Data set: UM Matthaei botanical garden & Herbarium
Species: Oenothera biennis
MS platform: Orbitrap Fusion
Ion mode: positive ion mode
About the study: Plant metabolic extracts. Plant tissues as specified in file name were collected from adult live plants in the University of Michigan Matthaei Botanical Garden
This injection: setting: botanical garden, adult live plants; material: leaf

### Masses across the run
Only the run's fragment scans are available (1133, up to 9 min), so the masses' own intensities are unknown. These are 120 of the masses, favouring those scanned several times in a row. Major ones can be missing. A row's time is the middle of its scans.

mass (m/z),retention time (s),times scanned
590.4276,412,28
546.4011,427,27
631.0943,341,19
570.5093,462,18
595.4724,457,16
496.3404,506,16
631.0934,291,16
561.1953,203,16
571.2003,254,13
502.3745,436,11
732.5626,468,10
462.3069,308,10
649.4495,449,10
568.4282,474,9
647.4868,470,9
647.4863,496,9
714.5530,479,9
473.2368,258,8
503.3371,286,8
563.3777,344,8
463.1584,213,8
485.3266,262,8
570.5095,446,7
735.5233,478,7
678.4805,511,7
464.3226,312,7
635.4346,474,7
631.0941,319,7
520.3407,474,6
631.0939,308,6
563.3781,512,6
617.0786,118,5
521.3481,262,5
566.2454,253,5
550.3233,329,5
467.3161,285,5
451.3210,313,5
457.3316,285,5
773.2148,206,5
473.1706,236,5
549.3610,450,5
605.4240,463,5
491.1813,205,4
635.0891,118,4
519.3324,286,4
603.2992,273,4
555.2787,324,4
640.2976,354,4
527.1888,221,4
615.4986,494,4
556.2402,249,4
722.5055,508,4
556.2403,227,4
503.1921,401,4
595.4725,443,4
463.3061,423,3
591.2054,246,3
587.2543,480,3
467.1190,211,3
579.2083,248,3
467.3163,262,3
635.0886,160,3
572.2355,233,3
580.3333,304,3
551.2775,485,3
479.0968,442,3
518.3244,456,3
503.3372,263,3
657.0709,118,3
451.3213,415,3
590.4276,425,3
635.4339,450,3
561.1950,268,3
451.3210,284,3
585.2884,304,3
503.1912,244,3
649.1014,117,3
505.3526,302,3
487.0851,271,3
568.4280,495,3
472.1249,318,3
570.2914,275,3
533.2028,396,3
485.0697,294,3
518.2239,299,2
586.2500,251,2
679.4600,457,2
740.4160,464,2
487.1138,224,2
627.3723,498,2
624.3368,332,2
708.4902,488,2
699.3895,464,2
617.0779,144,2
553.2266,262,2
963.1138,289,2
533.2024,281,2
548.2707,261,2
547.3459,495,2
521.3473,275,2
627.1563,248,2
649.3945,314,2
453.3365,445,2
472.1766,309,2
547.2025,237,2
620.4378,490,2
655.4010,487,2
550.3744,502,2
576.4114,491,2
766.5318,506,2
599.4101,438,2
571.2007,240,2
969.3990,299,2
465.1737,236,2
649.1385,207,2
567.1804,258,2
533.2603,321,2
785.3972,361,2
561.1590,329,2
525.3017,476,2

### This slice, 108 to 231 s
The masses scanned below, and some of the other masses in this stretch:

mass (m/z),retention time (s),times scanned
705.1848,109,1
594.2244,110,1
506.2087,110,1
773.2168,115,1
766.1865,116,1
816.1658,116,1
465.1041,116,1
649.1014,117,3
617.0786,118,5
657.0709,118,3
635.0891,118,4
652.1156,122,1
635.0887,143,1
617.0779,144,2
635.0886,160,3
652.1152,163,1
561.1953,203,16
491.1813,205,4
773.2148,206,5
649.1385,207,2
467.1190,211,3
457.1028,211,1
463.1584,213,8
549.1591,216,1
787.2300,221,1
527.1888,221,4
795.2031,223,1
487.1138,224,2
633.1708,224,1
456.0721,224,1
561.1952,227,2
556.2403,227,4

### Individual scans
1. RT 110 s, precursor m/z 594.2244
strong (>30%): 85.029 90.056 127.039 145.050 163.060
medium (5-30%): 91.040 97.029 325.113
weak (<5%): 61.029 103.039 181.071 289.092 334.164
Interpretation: Ion formula C21H40NO18+; adduct and structure open. Class: Organooxygen compounds.
Peaks:
  61.029 C2H5O2+
  85.029 C4H5O2+
  91.040 C3H7O3+
  97.029 C5H5O2+
  127.039 C6H7O3+
  145.050 C6H9O4+
  163.060 C6H11O5+

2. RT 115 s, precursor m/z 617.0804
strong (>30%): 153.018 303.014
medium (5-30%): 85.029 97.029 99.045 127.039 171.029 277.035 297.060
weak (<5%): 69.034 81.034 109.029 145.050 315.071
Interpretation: Ion formula C27H21O17+; adduct and structure open. Class: Tannins.
Peaks:
  81.034 C5H5O+
  85.029 C4H5O2+
  97.029 C5H5O2+
  99.045 C5H7O2+
  109.029 C6H5O2+
  127.039 C6H7O3+
  153.018 C7H5O4+
  171.029 C7H7O5+
  277.035 C13H9O7+

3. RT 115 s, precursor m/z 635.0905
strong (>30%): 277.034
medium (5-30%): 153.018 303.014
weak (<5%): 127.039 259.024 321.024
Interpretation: Ion C27H23O18+, likely [M+H]+ of C27H22O18; structure open. Class: Tannins.
Peaks:
  153.018 C7H5O4+
  277.034 C13H9O7+

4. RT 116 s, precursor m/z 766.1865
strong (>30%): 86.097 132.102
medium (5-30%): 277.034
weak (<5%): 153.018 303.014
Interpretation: By mass alone: 132.102 C6H14NO2+, 86.097 C5H12N+. Possible markers: 86.097 (leucine or isoleucine immonium). No formula scored well. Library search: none.

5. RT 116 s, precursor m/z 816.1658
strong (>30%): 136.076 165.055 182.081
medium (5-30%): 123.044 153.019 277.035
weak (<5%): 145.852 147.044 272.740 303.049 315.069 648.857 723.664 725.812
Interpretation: By mass alone: 136.076 C8H10NO+, 123.044 C7H7O2+. Possible markers: 136.076 (tyrosine immonium). No formula scored well. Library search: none.

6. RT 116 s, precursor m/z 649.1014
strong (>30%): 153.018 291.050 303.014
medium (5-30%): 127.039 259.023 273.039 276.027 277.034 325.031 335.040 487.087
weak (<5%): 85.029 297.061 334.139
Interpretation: By mass alone: 153.018 C7H5O4+, 127.039 C6H7O3+. No formula scored well. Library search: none.

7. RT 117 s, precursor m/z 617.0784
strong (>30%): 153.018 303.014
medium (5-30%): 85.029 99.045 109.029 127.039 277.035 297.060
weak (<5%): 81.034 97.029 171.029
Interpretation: Elutes with scan 3, and together they fit one molecule, C27H22O18, as [M+H]+ there and [M+H-H2O]+ here. That would make the ion C27H21O17+.
Peaks:
  85.029 C4H5O2+
  97.029 C5H5O2+
  99.045 C5H7O2+
  109.029 C6H5O2+
  127.039 C6H7O3+
  153.018 C7H5O4+
  277.035 C13H9O7+

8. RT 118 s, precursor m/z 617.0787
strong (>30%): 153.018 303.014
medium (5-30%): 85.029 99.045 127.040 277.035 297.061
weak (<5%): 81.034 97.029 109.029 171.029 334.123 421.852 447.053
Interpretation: Elutes with scan 3, and the two masses fit one molecule, C27H22O18, as [M+H]+ there and [M+H-H2O]+ here. That would make the ion C27H21O17+.
Peaks:
  85.029 C4H5O2+
  97.029 C5H5O2+
  99.045 C5H7O2+
  127.040 C6H7O3+
  153.018 C7H5O4+
  171.029 C7H7O5+
  277.035 C13H9O7+
  297.061 C13H13O8+

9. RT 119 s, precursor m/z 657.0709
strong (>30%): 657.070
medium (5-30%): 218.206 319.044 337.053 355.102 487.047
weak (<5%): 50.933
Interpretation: Elutes with scan 3, and together they fit one molecule, C27H22O18, as [M+H]+ there and [M+Na]+ here. So this ion is probably C27H22NaO18+.

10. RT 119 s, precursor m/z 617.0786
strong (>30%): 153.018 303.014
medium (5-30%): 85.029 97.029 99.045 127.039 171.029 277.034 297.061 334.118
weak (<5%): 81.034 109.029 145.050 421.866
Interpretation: Comes out with scan 3, and together they fit one molecule, C27H22O18, as [M+H]+ there and [M+H-H2O]+ here. So this ion is probably C27H21O17+.
Peaks:
  81.034 C5H5O+
  85.029 C4H5O2+
  97.029 C5H5O2+
  99.045 C5H7O2+
  109.029 C6H5O2+
  127.039 C6H7O3+
  153.018 C7H5O4+
  171.029 C7H7O5+
  297.061 C13H13O8+

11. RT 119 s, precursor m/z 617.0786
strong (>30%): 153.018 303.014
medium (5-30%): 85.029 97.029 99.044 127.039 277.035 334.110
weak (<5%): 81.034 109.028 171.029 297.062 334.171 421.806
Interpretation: Elutes with scan 3, and together they fit one molecule, C27H22O18, as [M+H]+ there and [M+H-H2O]+ here. The ion is then C27H21O17+.
Peaks:
  85.029 C4H5O2+
  97.029 C5H5O2+
  99.044 C5H7O2+
  109.028 C6H5O2+
  127.039 C6H7O3+
  153.018 C7H5O4+
  277.035 C13H9O7+
  297.062 C13H13O8+

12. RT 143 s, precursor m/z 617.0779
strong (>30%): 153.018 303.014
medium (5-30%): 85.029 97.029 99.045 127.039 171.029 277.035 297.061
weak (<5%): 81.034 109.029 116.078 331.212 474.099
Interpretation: Ion formula C27H21O17+; adduct and structure open. Class: Tannins.
Peaks:
  85.029 C4H5O2+
  97.029 C5H5O2+
  99.045 C5H7O2+
  109.029 C6H5O2+
  127.039 C6H7O3+
  153.018 C7H5O4+
  171.029 C7H7O5+
  277.035 C13H9O7+
  297.061 C13H13O8+

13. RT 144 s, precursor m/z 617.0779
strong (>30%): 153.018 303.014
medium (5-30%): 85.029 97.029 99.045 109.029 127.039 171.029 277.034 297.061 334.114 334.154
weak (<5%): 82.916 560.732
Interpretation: Ion formula C27H21O17+; adduct and structure open. Class: Tannins.
Peaks:
  85.029 C4H5O2+
  97.029 C5H5O2+
  99.045 C5H7O2+
  109.029 C6H5O2+
  127.039 C6H7O3+
  153.018 C7H5O4+
  171.029 C7H7O5+
  297.061 C13H13O8+

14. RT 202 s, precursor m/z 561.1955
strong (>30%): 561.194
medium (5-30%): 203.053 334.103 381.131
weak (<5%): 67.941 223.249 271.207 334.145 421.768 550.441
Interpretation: Ion C26H34NaO12+, likely [M+Na]+ of C26H34O12; structure open.
Peaks:
  203.053 C6H12NaO6+
  271.207 C19H27O+
  334.103 C15H19NaO7+•
  381.131 C20H22NaO6+
  561.194 C26H34NaO12+ (precursor)
Possible structures for C26H34O12 [M+Na]+ (probability):
  Tanegoside (Not validated), COc1cc(C2OCC(C(OC3OC(CO)C(O)C(O)C3O)c3ccc(O)c(OC)c3)C2CO)ccc1O (0.13)
  something else (0.87)

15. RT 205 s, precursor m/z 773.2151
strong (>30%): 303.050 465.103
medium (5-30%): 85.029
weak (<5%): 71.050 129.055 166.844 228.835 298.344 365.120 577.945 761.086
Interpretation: Ion C33H41O21+, likely [M+H]+ of C33H40O21; structure open. Class: Flavonoids.
Peaks:
  85.029 C4H5O2+
  303.050 C15H11O7+
  465.103 C21H21O12+
Possible structures for C33H40O21 [M+H]+ (probability):
  CC1OC(OC2C(Oc3c(-c4ccc(O)c(O)c4)oc4cc(OC5OC(CO)C(O)C(O)C5O)cc(O)c4c3=O)OC(CO)C(O)C2O)C(O)C(O)C1O (0.08)
  CC1OC(OCC2OC(Oc3c(-c4ccc(O)cc4)oc4cc(O)c(OC5OC(CO)C(O)C(O)C5O)c(O)c4c3=O)C(O)C(O)C2O)C(O)C(O)C1O (0.04)
  CC1OC(OCC2OC(Oc3cc(O)c4c(=O)c(OC5OC(CO)C(O)C(O)C5O)c(-c5ccc(O)c(O)c5)oc4c3)C(O)C(O)C2O)C(O)C(O)C1O (0.03)
  something else (0.85)

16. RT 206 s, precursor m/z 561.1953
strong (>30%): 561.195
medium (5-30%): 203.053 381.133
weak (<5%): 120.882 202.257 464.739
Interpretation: Tentatively Tanegoside (Not validated), COc1cc(C2OCC(C(OC3OC(CO)C(O)C(O)C3O)c3ccc(O)c(OC)c3)C2CO)ccc1O or a related isomer (C26H34O12, [M+Na]+).
Peaks:
  203.053 C6H12NaO6+
  381.133 C20H22NaO6+
  561.195 C26H34NaO12+ (precursor)

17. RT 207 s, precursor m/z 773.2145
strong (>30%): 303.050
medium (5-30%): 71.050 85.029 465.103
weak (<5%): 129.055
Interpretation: Ion C33H41O21+, likely [M+H]+ of C33H40O21; structure open. Class: Flavonoids.
Peaks:
  71.050 C4H7O+
  85.029 C4H5O2+
  303.050 C15H11O7+
  465.103 C21H21O12+
Possible structures for C33H40O21 [M+H]+ (probability):
  CC1OC(OC2C(Oc3c(-c4ccc(O)c(O)c4)oc4cc(OC5OC(CO)C(O)C(O)C5O)cc(O)c4c3=O)OC(CO)C(O)C2O)C(O)C(O)C1O (0.08)
  CC1OC(OCC2OC(Oc3c(-c4ccc(O)cc4)oc4cc(O)c(OC5OC(CO)C(O)C(O)C5O)c(O)c4c3=O)C(O)C(O)C2O)C(O)C(O)C1O (0.04)
  CC1OC(OCC2OC(Oc3cc(O)c4c(=O)c(OC5OC(CO)C(O)C(O)C5O)c(-c5ccc(O)c(O)c5)oc4c3)C(O)C(O)C2O)C(O)C(O)C1O (0.03)
  something else (0.85)

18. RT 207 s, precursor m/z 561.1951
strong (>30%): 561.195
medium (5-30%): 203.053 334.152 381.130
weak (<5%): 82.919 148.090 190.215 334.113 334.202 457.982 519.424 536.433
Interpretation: Ion C26H34NaO12+, likely [M+Na]+ of C26H34O12; structure open.

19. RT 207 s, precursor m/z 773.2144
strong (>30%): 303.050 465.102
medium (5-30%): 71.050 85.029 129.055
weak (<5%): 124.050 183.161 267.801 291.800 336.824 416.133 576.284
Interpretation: Ion C33H41O21+, likely [M+H]+ of C33H40O21; structure open. Class: Flavonoids.
Peaks:
  71.050 C4H7O+
  85.029 C4H5O2+
  129.055 C6H9O3+
  303.050 C15H11O7+
Possible structures for C33H40O21 [M+H]+ (probability):
  CC1OC(OC2C(Oc3c(-c4ccc(O)c(O)c4)oc4cc(OC5OC(CO)C(O)C(O)C5O)cc(O)c4c3=O)OC(CO)C(O)C2O)C(O)C(O)C1O (0.08)
  CC1OC(OCC2OC(Oc3c(-c4ccc(O)cc4)oc4cc(O)c(OC5OC(CO)C(O)C(O)C5O)c(O)c4c3=O)C(O)C(O)C2O)C(O)C(O)C1O (0.04)
  CC1OC(OCC2OC(Oc3cc(O)c4c(=O)c(OC5OC(CO)C(O)C(O)C5O)c(-c5ccc(O)c(O)c5)oc4c3)C(O)C(O)C2O)C(O)C(O)C1O (0.03)
  something else (0.85)

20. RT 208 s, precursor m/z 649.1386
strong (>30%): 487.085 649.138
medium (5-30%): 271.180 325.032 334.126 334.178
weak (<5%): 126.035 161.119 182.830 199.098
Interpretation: Ion C27H30NaO17+, likely [M+Na]+ of C27H30O17; structure open.
Peaks:
  199.098 C10H15O4+
  487.085 C21H20NaO12+
  649.138 C27H30NaO17+ (precursor)
Possible structures for C27H30O17 [M+Na]+ (probability):
  q-Gal-glu, O=c1c(OC2OC(CO)C(O)C(O)C2O)c(-c2ccc(O)c(O)c2)oc2cc(OC3OC(CO)C(O)C(O)C3O)cc(O)c12 (0.24)
  something else (0.76)

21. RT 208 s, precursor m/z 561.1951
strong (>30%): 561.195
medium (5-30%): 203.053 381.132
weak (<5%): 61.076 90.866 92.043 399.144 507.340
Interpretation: Ion C26H34NaO12+, likely [M+Na]+ of C26H34O12; structure open.
Peaks:
  203.053 C6H12NaO6+
  381.132 C20H22NaO6+
  399.144 C22H23O7+
  561.195 C26H34NaO12+ (precursor)

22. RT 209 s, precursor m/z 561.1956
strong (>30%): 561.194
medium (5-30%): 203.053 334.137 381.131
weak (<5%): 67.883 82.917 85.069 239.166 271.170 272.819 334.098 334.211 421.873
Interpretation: Ion C26H34NaO12+, likely [M+Na]+ of C26H34O12; structure open.

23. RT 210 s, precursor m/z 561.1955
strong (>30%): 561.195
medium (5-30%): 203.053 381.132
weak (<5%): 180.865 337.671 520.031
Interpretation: Tentatively Tanegoside (Not validated), COc1cc(C2OCC(C(OC3OC(CO)C(O)C(O)C3O)c3ccc(O)c(OC)c3)C2CO)ccc1O or a related isomer (C26H34O12, [M+Na]+).
Peaks:
  203.053 C6H12NaO6+
  381.132 C20H22NaO6+
  561.195 C26H34NaO12+ (precursor)

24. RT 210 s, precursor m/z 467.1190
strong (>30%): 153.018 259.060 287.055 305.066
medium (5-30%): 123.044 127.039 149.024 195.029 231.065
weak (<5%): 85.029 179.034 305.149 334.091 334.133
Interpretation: Taxifolin 7-glucoside, C21H22O12, [M+H]+, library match (level 2). SMILES O=C1c2c(O)cc(OC3OC(CO)C(O)C(O)C3O)cc2OC(c2ccc(O)c(O)c2)C1O No standard was run, so an isomer is possible. Belongs to Phenylpropanoids and polyketides / Flavonoids.
Peaks:
  123.044 C7H7O2+
  149.024 C8H5O3+
  153.018 C7H5O4+
  195.029 C9H7O5+
  231.065 C13H11O4+
  259.060 C14H11O5+
  287.055 C15H11O6+
  305.066 C15H13O7+

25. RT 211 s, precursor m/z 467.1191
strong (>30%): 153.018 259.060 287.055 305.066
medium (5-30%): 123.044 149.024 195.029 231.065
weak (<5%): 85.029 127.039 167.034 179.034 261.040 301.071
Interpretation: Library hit: Taxifolin 7-glucoside; C21H22O12; [M+H]+; Oc1cc(C2Oc3cc(OC4OC(CO)C(O)C(O)C4O)cc(O)c3C(=O)C2O)ccc1O. No standard was run, so an isomer is possible.
Peaks:
  123.044 C7H7O2+
  149.024 C8H5O3+
  153.018 C7H5O4+
  195.029 C9H7O5+
  231.065 C13H11O4+
  259.060 C14H11O5+
  287.055 C15H11O6+
  305.066 C15H13O7+

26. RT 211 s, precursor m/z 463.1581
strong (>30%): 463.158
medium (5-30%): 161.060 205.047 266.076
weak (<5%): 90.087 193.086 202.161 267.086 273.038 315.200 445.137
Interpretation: Tentatively COc1cc(C(O)C(CO)Oc2c(OC)cc(C(O)C(O)CO)cc2OC)ccc1O (C21H28O10, [M+Na]+).
Peaks:
  161.060 C10H9O2+
  193.086 C11H13O3+
  205.047 C9H10NaO4+
  266.076 C11H15NaO6+•
  267.086 C11H16NaO6+
  273.038 C12H10NaO6+
  463.158 C21H28NaO10+ (precursor)
Possible structures for C21H28O10 [M+Na]+ (probability):
  COc1cc(C(O)C(CO)Oc2c(OC)cc(C(O)C(O)CO)cc2OC)ccc1O (0.57)
  something else (0.43)

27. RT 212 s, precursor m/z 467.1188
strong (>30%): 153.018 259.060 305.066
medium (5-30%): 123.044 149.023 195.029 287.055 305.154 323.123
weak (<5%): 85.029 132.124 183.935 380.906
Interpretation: Formula C21H22O12, ion [M+H]+. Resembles Taxifolin 7-glucoside (O=C1c2c(O)cc(OC3OC(CO)C(O)C(O)C3O)cc2OC(c2ccc(O)c(O)c2)C1O) but not peak for peak; possibly an isomer.
Peaks:
  123.044 C7H7O2+
  149.023 C8H5O3+
  153.018 C7H5O4+
  195.029 C9H7O5+
  259.060 C14H11O5+
  287.055 C15H11O6+
  305.066 C15H13O7+

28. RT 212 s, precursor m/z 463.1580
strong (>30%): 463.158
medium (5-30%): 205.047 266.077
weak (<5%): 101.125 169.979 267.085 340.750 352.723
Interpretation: Tentatively COc1cc(C(O)C(CO)Oc2c(OC)cc(C(O)C(O)CO)cc2OC)ccc1O (C21H28O10, [M+Na]+).
Peaks:
  205.047 C9H10NaO4+
  266.077 C11H15NaO6+•
  267.085 C11H16NaO6+
  463.158 C21H28NaO10+ (precursor)
Possible structures for C21H28O10 [M+Na]+ (probability):
  COc1cc(C(O)C(CO)Oc2c(OC)cc(C(O)C(O)CO)cc2OC)ccc1O (0.60)
  something else (0.40)

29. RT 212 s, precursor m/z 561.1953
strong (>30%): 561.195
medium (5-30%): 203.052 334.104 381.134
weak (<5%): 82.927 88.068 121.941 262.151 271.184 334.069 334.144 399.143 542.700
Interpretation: Ion C26H34NaO12+, likely [M+Na]+ of C26H34O12; structure open.

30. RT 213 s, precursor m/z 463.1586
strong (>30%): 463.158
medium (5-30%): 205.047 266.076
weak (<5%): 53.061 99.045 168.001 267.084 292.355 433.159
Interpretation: Tentatively COc1cc(C(O)C(CO)Oc2c(OC)cc(C(O)C(O)CO)cc2OC)ccc1O (C21H28O10, [M+Na]+).
Peaks:
  205.047 C9H10NaO4+
  266.076 C11H15NaO6+•
  267.084 C11H16NaO6+
  463.158 C21H28NaO10+ (precursor)
Possible structures for C21H28O10 [M+Na]+ (probability):
  COc1cc(C(O)C(CO)Oc2c(OC)cc(C(O)C(O)CO)cc2OC)ccc1O (0.60)
  something else (0.40)

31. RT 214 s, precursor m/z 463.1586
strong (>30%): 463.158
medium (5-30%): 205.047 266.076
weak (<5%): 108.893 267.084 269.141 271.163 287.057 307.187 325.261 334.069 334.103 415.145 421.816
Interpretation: Tentatively COc1cc(C(O)C(CO)Oc2c(OC)cc(C(O)C(O)CO)cc2OC)ccc1O (C21H28O10, [M+Na]+).
Peaks:
  205.047 C9H10NaO4+
  266.076 C11H15NaO6+•
  267.084 C11H16NaO6+
  334.103 C15H19NaO7+•
  463.158 C21H28NaO10+ (precursor)
Possible structures for C21H28O10 [M+Na]+ (probability):
  COc1cc(C(O)C(CO)Oc2c(OC)cc(C(O)C(O)CO)cc2OC)ccc1O (0.57)
  something else (0.43)

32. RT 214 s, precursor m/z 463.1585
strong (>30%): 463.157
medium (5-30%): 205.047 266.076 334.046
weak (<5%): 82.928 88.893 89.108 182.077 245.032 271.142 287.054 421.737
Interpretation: Ion formula C21H28NaO10+; adduct and structure open. A better scan would help confirm this.

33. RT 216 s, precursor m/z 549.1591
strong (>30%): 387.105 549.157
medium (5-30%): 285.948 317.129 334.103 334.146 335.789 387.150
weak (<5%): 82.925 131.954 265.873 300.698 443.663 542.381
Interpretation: Tentative composition C24H30NaO13+.

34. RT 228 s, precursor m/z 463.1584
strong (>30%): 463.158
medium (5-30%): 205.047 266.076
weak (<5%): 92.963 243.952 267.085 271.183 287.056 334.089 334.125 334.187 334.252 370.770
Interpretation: Tentatively COc1cc(C(O)C(CO)Oc2c(OC)cc(C(O)C(O)CO)cc2OC)ccc1O (C21H28O10, [M+Na]+).
Peaks:
  205.047 C9H10NaO4+
  266.076 C11H15NaO6+•
  267.085 C11H16NaO6+
  463.158 C21H28NaO10+ (precursor)
Possible structures for C21H28O10 [M+Na]+ (probability):
  COc1cc(C(O)C(CO)Oc2c(OC)cc(C(O)C(O)CO)cc2OC)ccc1O (0.58)
  something else (0.42)

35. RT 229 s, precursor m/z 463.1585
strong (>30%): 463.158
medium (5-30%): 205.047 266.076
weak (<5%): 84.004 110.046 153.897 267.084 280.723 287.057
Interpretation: Tentatively COc1cc(C(O)C(CO)Oc2c(OC)cc(C(O)C(O)CO)cc2OC)ccc1O (C21H28O10, [M+Na]+).
Peaks:
  205.047 C9H10NaO4+
  266.076 C11H15NaO6+•
  267.084 C11H16NaO6+
  463.158 C21H28NaO10+ (precursor)
Possible structures for C21H28O10 [M+Na]+ (probability):
  COc1cc(C(O)C(CO)Oc2c(OC)cc(C(O)C(O)CO)cc2OC)ccc1O (0.60)
  something else (0.40)

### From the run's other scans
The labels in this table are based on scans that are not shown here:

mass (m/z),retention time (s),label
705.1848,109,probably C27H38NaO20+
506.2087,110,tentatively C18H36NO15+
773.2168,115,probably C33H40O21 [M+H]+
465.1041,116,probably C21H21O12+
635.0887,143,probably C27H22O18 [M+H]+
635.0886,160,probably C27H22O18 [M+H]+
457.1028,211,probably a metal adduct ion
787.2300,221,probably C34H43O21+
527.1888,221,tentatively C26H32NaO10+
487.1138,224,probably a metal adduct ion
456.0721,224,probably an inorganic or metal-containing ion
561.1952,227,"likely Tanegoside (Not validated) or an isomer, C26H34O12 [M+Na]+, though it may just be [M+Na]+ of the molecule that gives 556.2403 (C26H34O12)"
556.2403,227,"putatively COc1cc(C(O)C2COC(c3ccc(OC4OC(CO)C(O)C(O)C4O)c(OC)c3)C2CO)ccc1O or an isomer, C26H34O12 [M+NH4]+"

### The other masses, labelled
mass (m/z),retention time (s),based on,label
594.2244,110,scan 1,C21H40NO18+
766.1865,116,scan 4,not assigned
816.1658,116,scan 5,not assigned
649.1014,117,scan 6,not assigned
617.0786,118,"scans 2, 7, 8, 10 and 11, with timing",probably [M+H-H2O]+ of the molecule that gives 635.0891 (C27H22O18)
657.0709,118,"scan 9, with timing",probably [M+Na]+ of the molecule that gives 635.0891 (C27H22O18)
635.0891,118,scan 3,probably C27H22O18 [M+H]+
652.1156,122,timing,probably [M+NH4]+ of the molecule that gives 635.0891 (C27H22O18)
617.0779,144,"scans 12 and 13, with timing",probably [M+H-H2O]+ of the molecule that gives 635.0887 (C27H22O18)
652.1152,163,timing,probably [M+NH4]+ of the molecule that gives 635.0886 (C27H22O18)
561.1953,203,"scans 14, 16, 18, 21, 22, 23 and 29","tentatively Tanegoside (Not validated) or an isomer, C26H34O12 [M+Na]+"
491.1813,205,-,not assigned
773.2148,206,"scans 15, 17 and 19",probably C33H40O21 [M+H]+
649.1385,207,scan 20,probably C27H30O17 [M+Na]+
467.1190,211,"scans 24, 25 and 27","putatively Taxifolin 7-glucoside or an isomer, C21H22O12 [M+H]+"
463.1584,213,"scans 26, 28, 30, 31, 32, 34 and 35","tentatively COc1cc(C(O)C(CO)Oc2c(OC)cc(C(O)C(O)CO)cc2OC)ccc1O, C21H28O10 [M+Na]+"
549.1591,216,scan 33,tentatively C24H30NaO13+
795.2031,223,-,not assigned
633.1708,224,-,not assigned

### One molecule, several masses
- At 118 s, 4 masses probably come from one molecule, C27H22O18: 635.0891 [M+H]+, 657.0709 [M+Na]+, 652.1156 [M+NH4]+ and 617.0786 [M+H-H2O]+.
- At 143 s, 2 masses probably come from one molecule, C27H22O18: 635.0887 [M+H]+ and 617.0779 [M+H-H2O]+.
- At 160 s, 2 masses probably come from one molecule, C27H22O18: 635.0886 [M+H]+ and 652.1152 [M+NH4]+.